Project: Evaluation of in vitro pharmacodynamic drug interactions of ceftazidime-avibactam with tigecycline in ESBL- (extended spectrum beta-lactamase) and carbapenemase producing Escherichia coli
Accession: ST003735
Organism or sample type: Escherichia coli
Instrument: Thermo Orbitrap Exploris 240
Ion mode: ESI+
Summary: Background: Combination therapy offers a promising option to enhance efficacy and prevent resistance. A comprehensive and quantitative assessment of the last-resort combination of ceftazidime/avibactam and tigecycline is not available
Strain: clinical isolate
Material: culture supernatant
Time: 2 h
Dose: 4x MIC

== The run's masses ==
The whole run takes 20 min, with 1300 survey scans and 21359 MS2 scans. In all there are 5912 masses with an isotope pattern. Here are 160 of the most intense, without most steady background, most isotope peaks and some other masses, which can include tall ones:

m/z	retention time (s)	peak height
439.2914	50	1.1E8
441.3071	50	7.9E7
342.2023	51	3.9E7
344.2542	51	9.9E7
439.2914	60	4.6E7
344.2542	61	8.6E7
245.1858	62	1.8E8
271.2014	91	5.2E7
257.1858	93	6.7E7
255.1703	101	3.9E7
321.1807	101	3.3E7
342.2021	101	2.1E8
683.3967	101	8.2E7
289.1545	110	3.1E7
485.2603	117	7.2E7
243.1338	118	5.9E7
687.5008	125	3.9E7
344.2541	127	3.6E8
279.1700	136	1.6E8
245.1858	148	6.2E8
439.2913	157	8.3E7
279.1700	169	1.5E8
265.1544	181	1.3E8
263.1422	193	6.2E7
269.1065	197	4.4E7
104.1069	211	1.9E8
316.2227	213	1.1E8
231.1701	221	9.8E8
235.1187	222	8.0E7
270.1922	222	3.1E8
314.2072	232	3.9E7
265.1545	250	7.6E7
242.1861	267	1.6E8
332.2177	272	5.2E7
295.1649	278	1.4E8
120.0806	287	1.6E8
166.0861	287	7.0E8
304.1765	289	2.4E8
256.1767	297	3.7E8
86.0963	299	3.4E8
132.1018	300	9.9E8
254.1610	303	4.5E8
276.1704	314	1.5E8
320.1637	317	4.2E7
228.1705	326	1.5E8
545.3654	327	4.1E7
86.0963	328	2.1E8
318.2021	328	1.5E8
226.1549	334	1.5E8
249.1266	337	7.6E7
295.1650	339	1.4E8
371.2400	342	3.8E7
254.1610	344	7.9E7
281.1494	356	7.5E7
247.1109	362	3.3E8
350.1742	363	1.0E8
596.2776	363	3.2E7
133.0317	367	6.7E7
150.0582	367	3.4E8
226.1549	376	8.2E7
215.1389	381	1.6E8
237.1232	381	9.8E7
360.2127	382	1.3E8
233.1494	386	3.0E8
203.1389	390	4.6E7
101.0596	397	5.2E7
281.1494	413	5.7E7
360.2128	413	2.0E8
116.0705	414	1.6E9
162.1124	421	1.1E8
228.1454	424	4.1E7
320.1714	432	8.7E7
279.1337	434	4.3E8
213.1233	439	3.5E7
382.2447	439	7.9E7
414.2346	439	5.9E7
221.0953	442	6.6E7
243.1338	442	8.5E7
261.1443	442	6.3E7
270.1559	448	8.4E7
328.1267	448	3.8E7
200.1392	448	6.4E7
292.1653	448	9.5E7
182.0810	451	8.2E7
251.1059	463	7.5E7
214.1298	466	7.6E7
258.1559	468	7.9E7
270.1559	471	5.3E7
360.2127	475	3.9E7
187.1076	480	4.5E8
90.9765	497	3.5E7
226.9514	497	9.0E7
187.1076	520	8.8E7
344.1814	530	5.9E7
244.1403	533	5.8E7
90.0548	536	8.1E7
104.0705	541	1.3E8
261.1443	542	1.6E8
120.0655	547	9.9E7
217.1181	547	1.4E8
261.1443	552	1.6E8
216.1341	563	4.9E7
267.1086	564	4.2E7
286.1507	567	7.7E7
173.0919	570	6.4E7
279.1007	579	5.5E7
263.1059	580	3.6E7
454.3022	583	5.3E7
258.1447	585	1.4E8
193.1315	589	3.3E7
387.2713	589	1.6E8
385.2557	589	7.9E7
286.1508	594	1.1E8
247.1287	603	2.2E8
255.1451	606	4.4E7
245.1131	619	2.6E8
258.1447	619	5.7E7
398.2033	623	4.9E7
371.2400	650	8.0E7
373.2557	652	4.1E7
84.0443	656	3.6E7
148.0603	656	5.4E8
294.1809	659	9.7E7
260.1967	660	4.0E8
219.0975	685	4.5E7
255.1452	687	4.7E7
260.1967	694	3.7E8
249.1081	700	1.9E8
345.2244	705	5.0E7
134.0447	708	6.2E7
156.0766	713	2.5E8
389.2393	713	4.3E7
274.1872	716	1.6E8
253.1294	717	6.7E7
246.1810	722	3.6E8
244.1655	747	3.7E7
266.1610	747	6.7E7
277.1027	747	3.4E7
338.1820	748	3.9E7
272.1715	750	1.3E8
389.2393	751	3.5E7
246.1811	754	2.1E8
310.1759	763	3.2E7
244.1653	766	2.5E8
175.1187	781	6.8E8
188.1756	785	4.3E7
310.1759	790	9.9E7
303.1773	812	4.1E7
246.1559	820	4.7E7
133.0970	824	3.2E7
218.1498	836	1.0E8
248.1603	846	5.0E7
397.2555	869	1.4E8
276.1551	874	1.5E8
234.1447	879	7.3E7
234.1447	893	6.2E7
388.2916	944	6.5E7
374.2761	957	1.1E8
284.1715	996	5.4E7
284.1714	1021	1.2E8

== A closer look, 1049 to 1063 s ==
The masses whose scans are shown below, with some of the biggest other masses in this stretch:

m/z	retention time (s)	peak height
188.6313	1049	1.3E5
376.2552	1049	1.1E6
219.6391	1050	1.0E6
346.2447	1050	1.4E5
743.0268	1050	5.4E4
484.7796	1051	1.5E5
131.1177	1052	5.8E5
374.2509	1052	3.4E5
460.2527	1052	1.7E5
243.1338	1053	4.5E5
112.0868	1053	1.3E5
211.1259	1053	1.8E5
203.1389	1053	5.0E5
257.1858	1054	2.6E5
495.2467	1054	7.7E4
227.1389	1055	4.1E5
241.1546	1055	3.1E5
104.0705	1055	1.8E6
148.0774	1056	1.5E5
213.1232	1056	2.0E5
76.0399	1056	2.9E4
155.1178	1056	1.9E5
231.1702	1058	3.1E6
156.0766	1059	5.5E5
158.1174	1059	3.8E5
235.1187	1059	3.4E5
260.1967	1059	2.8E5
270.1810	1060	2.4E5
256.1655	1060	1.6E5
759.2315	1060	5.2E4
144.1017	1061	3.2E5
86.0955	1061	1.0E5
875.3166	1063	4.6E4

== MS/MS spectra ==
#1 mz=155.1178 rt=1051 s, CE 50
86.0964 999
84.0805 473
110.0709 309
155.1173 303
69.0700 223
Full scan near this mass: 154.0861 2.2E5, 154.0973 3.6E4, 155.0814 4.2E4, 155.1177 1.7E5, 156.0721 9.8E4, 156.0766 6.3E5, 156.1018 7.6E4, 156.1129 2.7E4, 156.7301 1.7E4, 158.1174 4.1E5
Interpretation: Composition C8H15N2O+; not identified further. Confidence 0.99.
Peak assignments: 69.0700 C5H9+ | 84.0805 C5H10N+ | 86.0964 C5H12N+ | 155.1173 C8H15N2O+ precursor

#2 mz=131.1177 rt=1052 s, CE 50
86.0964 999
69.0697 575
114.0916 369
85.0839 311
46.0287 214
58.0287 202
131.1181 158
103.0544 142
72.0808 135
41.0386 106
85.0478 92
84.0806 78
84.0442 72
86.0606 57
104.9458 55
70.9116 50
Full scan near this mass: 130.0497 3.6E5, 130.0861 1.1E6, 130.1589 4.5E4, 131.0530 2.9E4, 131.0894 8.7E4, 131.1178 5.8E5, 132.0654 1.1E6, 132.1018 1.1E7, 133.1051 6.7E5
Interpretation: Likely formula C6H14N2O ([M+H]+, ion C6H15N2O+). Confidence 0.97. Likely class: Carboxylic acids and derivatives.
Peak assignments: 41.0386 C3H5+ | 46.0287 CH4NO+ | 58.0287 C2H4NO+ | 69.0697 C5H9+ | 72.0808 C4H10N+ | 84.0806 C5H10N+ | 86.0606 C4H8NO+ | 86.0964 C5H12N+ | 114.0916 C6H12NO+ | 131.1181 C6H15N2O+ precursor
Possible structures for C6H14N2O [M+H]+ (probability): 45% N-(5-aminopentyl)formamide, NCCCCCNC=O | 55% something else

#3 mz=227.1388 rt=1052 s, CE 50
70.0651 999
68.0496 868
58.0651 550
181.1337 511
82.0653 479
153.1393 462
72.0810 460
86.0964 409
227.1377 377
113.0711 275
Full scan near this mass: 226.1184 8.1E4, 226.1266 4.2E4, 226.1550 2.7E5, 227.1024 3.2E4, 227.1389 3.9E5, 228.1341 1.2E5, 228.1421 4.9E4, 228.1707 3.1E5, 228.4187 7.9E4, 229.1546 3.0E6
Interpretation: Likely formula C11H18N2O3 ([M+H]+, ion C11H19N2O3+). Confidence 0.98. Likely class: Carboxylic acids and derivatives.
Peak assignments: 58.0651 C3H8N+ | 68.0496 C4H6N+ | 70.0651 C4H8N+ | 72.0810 C4H10N+ | 82.0653 C5H8N+ | 86.0964 C5H12N+ | 113.0711 C5H9N2O+ | 153.1393 C9H17N2+ | 181.1337 C10H17N2O+ | 227.1377 C11H19N2O3+ precursor
Possible structures for C11H18N2O3 [M+H]+ (probability): 12% cyclo(L-Leu-L-4-Hyp), CC(C)CC1NC(=O)C2CC(O)CN2C1=O | 10% CC(C)CC1NC(=O)C2C(O)CCN2C1=O | 7% CCC(C)C1NC(=O)C2C(O)CCN2C1=O | 4% CCC(C)C1NC(=O)C2CCC(O)N2C1=O | 4% Staphyloamide A, CCC(C)C1NC(=O)C2(O)CCCN2C1=O | 63% something else

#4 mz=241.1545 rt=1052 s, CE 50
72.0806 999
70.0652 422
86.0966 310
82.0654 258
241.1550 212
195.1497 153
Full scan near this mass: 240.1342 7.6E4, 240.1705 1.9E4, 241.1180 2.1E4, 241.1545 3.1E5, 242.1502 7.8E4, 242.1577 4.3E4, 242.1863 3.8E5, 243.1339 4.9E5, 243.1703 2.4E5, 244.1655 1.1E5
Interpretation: Composition C12H21N2O3+; not identified further. Confidence 1.00. Likely class: Carboxylic acids and derivatives.
Peak assignments: 70.0652 C4H8N+ | 72.0806 C4H10N+ | 82.0654 C5H8N+ | 86.0966 C5H12N+ | 195.1497 C11H19N2O+ | 241.1550 C12H21N2O3+ precursor

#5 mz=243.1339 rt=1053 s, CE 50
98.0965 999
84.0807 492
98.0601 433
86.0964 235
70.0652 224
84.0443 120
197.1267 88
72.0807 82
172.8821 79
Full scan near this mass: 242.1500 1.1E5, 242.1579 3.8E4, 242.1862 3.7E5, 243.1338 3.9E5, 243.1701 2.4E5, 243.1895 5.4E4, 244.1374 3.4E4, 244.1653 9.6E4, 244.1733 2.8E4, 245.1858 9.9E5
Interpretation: Composition C11H19N2O4+; not identified further. Confidence 0.99.
Peak assignments: 70.0652 C4H8N+ | 72.0807 C4H10N+ | 84.0443 C4H6NO+ | 84.0807 C5H10N+ | 86.0964 C5H12N+ | 98.0601 C5H8NO+ | 98.0965 C6H12N+

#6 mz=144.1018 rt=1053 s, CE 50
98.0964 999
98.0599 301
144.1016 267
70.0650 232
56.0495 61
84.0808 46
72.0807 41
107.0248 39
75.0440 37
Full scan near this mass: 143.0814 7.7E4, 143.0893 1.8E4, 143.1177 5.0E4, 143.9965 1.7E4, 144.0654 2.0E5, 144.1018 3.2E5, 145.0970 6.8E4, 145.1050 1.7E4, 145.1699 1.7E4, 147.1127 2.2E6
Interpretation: Composition C7H14NO2+; not identified further. Confidence 1.00.
Peak assignments: 56.0495 C3H6N+ | 70.0650 C4H8N+ | 72.0807 C4H10N+ | 84.0808 C5H10N+ | 98.0599 C5H8NO+ | 98.0964 C6H12N+ | 144.1016 C7H14NO2+ precursor

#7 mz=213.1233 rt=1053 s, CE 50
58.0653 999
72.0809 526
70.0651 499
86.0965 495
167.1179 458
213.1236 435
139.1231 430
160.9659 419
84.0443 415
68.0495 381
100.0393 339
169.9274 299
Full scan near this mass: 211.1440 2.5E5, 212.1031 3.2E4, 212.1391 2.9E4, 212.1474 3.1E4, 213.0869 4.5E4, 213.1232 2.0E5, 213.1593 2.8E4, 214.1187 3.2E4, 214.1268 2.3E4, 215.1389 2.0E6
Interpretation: Composition C10H17N2O3+; not identified further. Confidence 0.99.
Peak assignments: 58.0653 C3H8N+ | 68.0495 C4H6N+ | 70.0651 C4H8N+ | 72.0809 C4H10N+ | 84.0443 C4H6NO+ | 86.0965 C5H12N+ | 100.0393 C4H6NO2+ | 139.1231 C8H15N2+ | 167.1179 C9H15N2O+ | 213.1236 C10H17N2O3+ precursor

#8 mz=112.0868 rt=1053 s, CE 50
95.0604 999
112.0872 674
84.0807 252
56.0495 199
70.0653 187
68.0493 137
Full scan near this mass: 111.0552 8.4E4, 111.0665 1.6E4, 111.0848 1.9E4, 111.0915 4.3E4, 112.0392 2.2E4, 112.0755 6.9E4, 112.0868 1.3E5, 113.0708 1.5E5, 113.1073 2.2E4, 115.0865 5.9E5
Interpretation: Composition C5H10N3+; not identified further. Confidence 1.00.
Peak assignments: 56.0495 C3H6N+ | 68.0493 C4H6N+ | 70.0653 C4H8N+ | 95.0604 C5H7N2+ | 112.0872 C5H10N3+ precursor

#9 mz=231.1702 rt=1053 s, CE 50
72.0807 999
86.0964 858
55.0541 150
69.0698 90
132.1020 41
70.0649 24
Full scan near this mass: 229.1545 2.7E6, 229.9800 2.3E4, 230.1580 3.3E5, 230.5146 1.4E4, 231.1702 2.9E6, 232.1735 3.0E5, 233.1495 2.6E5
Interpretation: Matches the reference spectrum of ValylIsoleucine. Formula C11H22N2O3, ion [M+H]+, structure C(C)(CC)C(NC(=O)C(N)C(C)C)C(=O)O. Stereochemistry is not determined. Belongs to Organic acids and derivatives / Carboxylic acids and derivatives.
Peak assignments: 55.0541 C4H7+ | 70.0649 C4H8N+ | 72.0807 C4H10N+ | 86.0964 C5H12N+ | 132.1020 C6H14NO2+

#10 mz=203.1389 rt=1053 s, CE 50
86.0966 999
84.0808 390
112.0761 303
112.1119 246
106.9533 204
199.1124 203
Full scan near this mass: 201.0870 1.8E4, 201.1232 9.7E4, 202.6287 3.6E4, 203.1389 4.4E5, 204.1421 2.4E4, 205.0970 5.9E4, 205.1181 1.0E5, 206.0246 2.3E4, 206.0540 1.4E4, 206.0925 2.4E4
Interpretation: Composition C9H19N2O3+; not identified further. Confidence 0.99.
Peak assignments: 84.0808 C5H10N+ | 86.0966 C5H12N+ | 112.0761 C6H10NO+ | 112.1119 C7H14N+

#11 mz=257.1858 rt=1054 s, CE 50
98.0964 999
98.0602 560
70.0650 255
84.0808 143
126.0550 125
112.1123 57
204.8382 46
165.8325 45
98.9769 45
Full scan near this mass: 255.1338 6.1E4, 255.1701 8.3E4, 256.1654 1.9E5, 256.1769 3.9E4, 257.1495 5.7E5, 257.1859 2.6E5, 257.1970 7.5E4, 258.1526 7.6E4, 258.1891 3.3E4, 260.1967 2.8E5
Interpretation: Composition C13H25N2O3+; not identified further. Confidence 0.97. Likely class: Carboxylic acids and derivatives.
Peak assignments: 70.0650 C4H8N+ | 84.0808 C5H10N+ | 98.0602 C5H8NO+ | 98.0964 C6H12N+ | 112.1123 C7H14N+ | 126.0550 C6H8NO2+

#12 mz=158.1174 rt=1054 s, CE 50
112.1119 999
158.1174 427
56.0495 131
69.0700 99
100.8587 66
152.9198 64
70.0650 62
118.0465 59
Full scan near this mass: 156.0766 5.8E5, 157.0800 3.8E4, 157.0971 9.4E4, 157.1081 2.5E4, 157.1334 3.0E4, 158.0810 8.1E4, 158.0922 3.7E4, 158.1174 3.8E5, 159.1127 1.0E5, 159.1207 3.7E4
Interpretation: Likely formula C8H15NO2 ([M+H]+, ion C8H16NO2+). Confidence 0.83. Likely class: Carboxylic acids and derivatives.
Peak assignments: 56.0495 C3H6N+ | 69.0700 C5H9+ | 70.0650 C4H8N+ | 112.1119 C7H14N+ | 158.1174 C8H16NO2+ precursor
Possible structures for C8H15NO2 [M+H]+ (probability): 18% 2-(ethenylamino)-4-methylpentanoic acid, C=CNC(CC(C)C)C(=O)O | 9% 2-methyl-4-(2-methylpropyl)-1,3-oxazolidin-5-one, CC(C)CC1NC(C)OC1=O | 6% 2-(pentylideneamino)propanoic acid, CCCCC=NC(C)C(=O)O | 5% C=CNC(C(=O)O)C(C)CC (in silico) | 62% something else

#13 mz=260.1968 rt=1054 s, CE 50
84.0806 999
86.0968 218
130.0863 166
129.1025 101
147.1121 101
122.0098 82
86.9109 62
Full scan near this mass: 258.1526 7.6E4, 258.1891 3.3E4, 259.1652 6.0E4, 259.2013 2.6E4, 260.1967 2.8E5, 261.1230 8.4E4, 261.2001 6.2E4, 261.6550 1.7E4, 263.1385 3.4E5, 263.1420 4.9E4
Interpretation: C12H25N3O3, seen as [M+H]+. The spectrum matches H-Lys-Leu-OH, CC(C)CC(NC(=O)C(N)CCCCN)C(=O)O (MSI level 2). The isomer Lysyl-Isoleucine (CCC(C)C(NC(=O)C(N)CCCCN)C(=O)O) fits about as well. Belongs to Organic acids and derivatives / Carboxylic acids and derivatives.
Peak assignments: 84.0806 C5H10N+ | 86.0968 C5H12N+ | 129.1025 C6H13N2O+ | 130.0863 C6H12NO2+ | 147.1121 C6H15N2O2+

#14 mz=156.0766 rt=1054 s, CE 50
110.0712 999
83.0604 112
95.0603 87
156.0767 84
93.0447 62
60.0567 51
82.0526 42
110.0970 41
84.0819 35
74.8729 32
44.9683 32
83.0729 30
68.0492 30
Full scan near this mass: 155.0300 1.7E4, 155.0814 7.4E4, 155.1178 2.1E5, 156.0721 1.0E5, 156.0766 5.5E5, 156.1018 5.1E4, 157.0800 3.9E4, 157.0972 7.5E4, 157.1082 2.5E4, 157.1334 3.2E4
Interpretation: Putatively histidine (C6H9N3O2, [M+H]+): NC(Cc1cnc[nH]1)C(=O)O. Compound class: Organic acids and derivatives > Carboxylic acids and derivatives.
Peak assignments: 68.0492 C4H6N+ | 83.0604 C4H7N2+ (*Cc1cnc[nH]1) | 93.0447 C5H5N2+ | 95.0603 C5H7N2+ | 110.0712 C5H8N3+ histidine immonium | 156.0767 C6H10N3O2+ precursor

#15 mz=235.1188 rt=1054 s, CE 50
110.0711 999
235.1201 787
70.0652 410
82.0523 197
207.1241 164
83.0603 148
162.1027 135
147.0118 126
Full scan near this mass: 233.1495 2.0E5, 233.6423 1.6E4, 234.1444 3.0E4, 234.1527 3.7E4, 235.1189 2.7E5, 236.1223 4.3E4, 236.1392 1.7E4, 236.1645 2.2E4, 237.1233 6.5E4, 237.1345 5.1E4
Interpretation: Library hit: Cyclo(his-pro); C11H14N4O2; [M+H]+; O=C1NC(Cc2cnc[nH]2)C(=O)N2CCCC12. (Carboxylic acids and derivatives).
Peak assignments: 70.0652 C4H8N+ | 83.0603 C4H7N2+ | 110.0711 C5H8N3+ | 162.1027 C9H12N3+ | 207.1241 C10H15N4O+ | 235.1201 C11H15N4O2+ precursor

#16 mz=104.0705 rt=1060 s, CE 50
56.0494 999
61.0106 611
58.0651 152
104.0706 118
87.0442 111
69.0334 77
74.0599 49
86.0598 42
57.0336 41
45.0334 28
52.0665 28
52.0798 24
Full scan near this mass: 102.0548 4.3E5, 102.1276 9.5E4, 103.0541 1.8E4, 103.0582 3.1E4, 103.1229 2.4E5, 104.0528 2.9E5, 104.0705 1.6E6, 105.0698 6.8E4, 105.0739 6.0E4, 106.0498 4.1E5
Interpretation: Likely formula C4H9NO2 ([M+H]+, ion C4H10NO2+). Confidence 0.86.
Peak assignments: 56.0494 C3H6N+ | 57.0336 C3H5O+ | 58.0651 C3H8N+ | 69.0334 C4H5O+ | 74.0599 C3H8NO+ | 86.0598 C4H8NO+ | 87.0442 C4H7O2+ | 104.0706 C4H10NO2+ precursor
Possible structures for C4H9NO2 [M+H]+ (probability): 11% (3-aminooxetan-3-yl)methanol, NC1(CO)COC1 | 89% something else

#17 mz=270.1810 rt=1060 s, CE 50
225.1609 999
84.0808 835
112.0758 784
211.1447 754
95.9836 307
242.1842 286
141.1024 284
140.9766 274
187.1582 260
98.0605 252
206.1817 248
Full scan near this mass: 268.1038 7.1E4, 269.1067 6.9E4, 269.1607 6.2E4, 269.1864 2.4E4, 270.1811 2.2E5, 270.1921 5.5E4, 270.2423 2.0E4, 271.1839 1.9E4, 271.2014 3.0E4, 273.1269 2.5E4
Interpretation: Composition C13H24N3O3+; not identified further. Confidence 0.94. Likely class: Carboxylic acids and derivatives.
Peak assignments: 84.0808 C5H10N+ | 95.9836 C4O3+• | 98.0605 C5H8NO+ | 112.0758 C6H10NO+ | 141.1024 C7H13N2O+ | 211.1447 C11H19N2O2+

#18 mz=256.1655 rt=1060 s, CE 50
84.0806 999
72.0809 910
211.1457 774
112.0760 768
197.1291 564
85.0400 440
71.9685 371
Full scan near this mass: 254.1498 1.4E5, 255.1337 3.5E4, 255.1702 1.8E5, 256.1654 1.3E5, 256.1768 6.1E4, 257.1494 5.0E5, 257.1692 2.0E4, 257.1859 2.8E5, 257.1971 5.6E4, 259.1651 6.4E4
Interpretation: Ion formula probably C12H22N3O3+. Confidence 0.72.
Peak assignments: 72.0809 C4H10N+ | 84.0806 C5H10N+ | 85.0400 C3H5N2O+ | 112.0760 C6H10NO+ | 197.1291 C10H17N2O2+

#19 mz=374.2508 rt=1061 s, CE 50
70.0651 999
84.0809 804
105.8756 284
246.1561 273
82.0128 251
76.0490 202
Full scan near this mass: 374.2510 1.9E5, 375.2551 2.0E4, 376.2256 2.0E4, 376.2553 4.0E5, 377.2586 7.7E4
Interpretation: Small ions: 84.0809 C5H10N+, 70.0651 C4H8N+. Tentative formulas, best first: C23H36NOS+, score 0.14. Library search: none.

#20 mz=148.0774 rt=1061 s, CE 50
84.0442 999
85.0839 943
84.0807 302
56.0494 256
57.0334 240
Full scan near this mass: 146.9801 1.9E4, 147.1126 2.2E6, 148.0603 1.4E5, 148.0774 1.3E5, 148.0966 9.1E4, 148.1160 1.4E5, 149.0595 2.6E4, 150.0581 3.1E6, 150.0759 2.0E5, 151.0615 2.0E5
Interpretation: Small ions: 84.0807 C5H10N+, 57.0334 C3H5O+, 56.0494 C3H6N+. No formula scored well. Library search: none. The spectrum may be mixed.

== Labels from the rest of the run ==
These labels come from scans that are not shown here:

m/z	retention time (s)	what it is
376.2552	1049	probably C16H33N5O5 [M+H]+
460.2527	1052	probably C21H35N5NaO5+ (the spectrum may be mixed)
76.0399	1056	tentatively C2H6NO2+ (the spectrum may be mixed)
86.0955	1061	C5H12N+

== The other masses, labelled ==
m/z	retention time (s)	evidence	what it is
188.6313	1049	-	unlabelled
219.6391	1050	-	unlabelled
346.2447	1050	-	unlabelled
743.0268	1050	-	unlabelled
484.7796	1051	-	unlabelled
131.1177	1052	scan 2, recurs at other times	probably C6H14N2O [M+H]+ (perhaps background, or a peak's tail)
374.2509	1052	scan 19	unlabelled
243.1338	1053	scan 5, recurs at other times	C11H19N2O4+ (perhaps background, or a peak's tail)
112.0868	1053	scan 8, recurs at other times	C5H10N3+ (perhaps background, or a peak's tail)
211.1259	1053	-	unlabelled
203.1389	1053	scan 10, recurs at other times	C9H19N2O3+ (perhaps background, or a peak's tail)
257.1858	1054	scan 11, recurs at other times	C13H25N2O3+ (perhaps background, or a peak's tail)
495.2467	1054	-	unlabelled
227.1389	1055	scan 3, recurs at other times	probably C11H18N2O3 [M+H]+ (perhaps background, or a peak's tail)
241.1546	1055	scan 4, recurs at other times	C12H21N2O3+ (perhaps background, or a peak's tail)
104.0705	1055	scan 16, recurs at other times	probably C4H9NO2 [M+H]+ (perhaps background, or a peak's tail)
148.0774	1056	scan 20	unlabelled
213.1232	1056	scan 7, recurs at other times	C10H17N2O3+ (perhaps background, or a peak's tail)
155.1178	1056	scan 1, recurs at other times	C8H15N2O+ (perhaps background, or a peak's tail)
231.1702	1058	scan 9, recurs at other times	putatively ValylIsoleucine or an isomer, C11H22N2O3 [M+H]+ (perhaps background, or a peak's tail)
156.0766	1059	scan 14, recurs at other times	putatively histidine, C6H9N3O2 [M+H]+ (perhaps background, or a peak's tail)
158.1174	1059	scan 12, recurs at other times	probably C8H15NO2 [M+H]+ (perhaps background, or a peak's tail)
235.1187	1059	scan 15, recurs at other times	putatively Cyclo(his-pro), C11H14N4O2 [M+H]+ (perhaps background, or a peak's tail)
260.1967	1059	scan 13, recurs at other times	putatively H-Lys-Leu-OH or an isomer, C12H25N3O3 [M+H]+ (perhaps background, or a peak's tail)
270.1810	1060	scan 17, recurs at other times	C13H24N3O3+ (perhaps background, or a peak's tail)
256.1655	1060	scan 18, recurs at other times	tentatively C12H22N3O3+ (perhaps background, or a peak's tail)
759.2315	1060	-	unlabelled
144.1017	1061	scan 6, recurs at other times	C7H14NO2+ (perhaps background, or a peak's tail)
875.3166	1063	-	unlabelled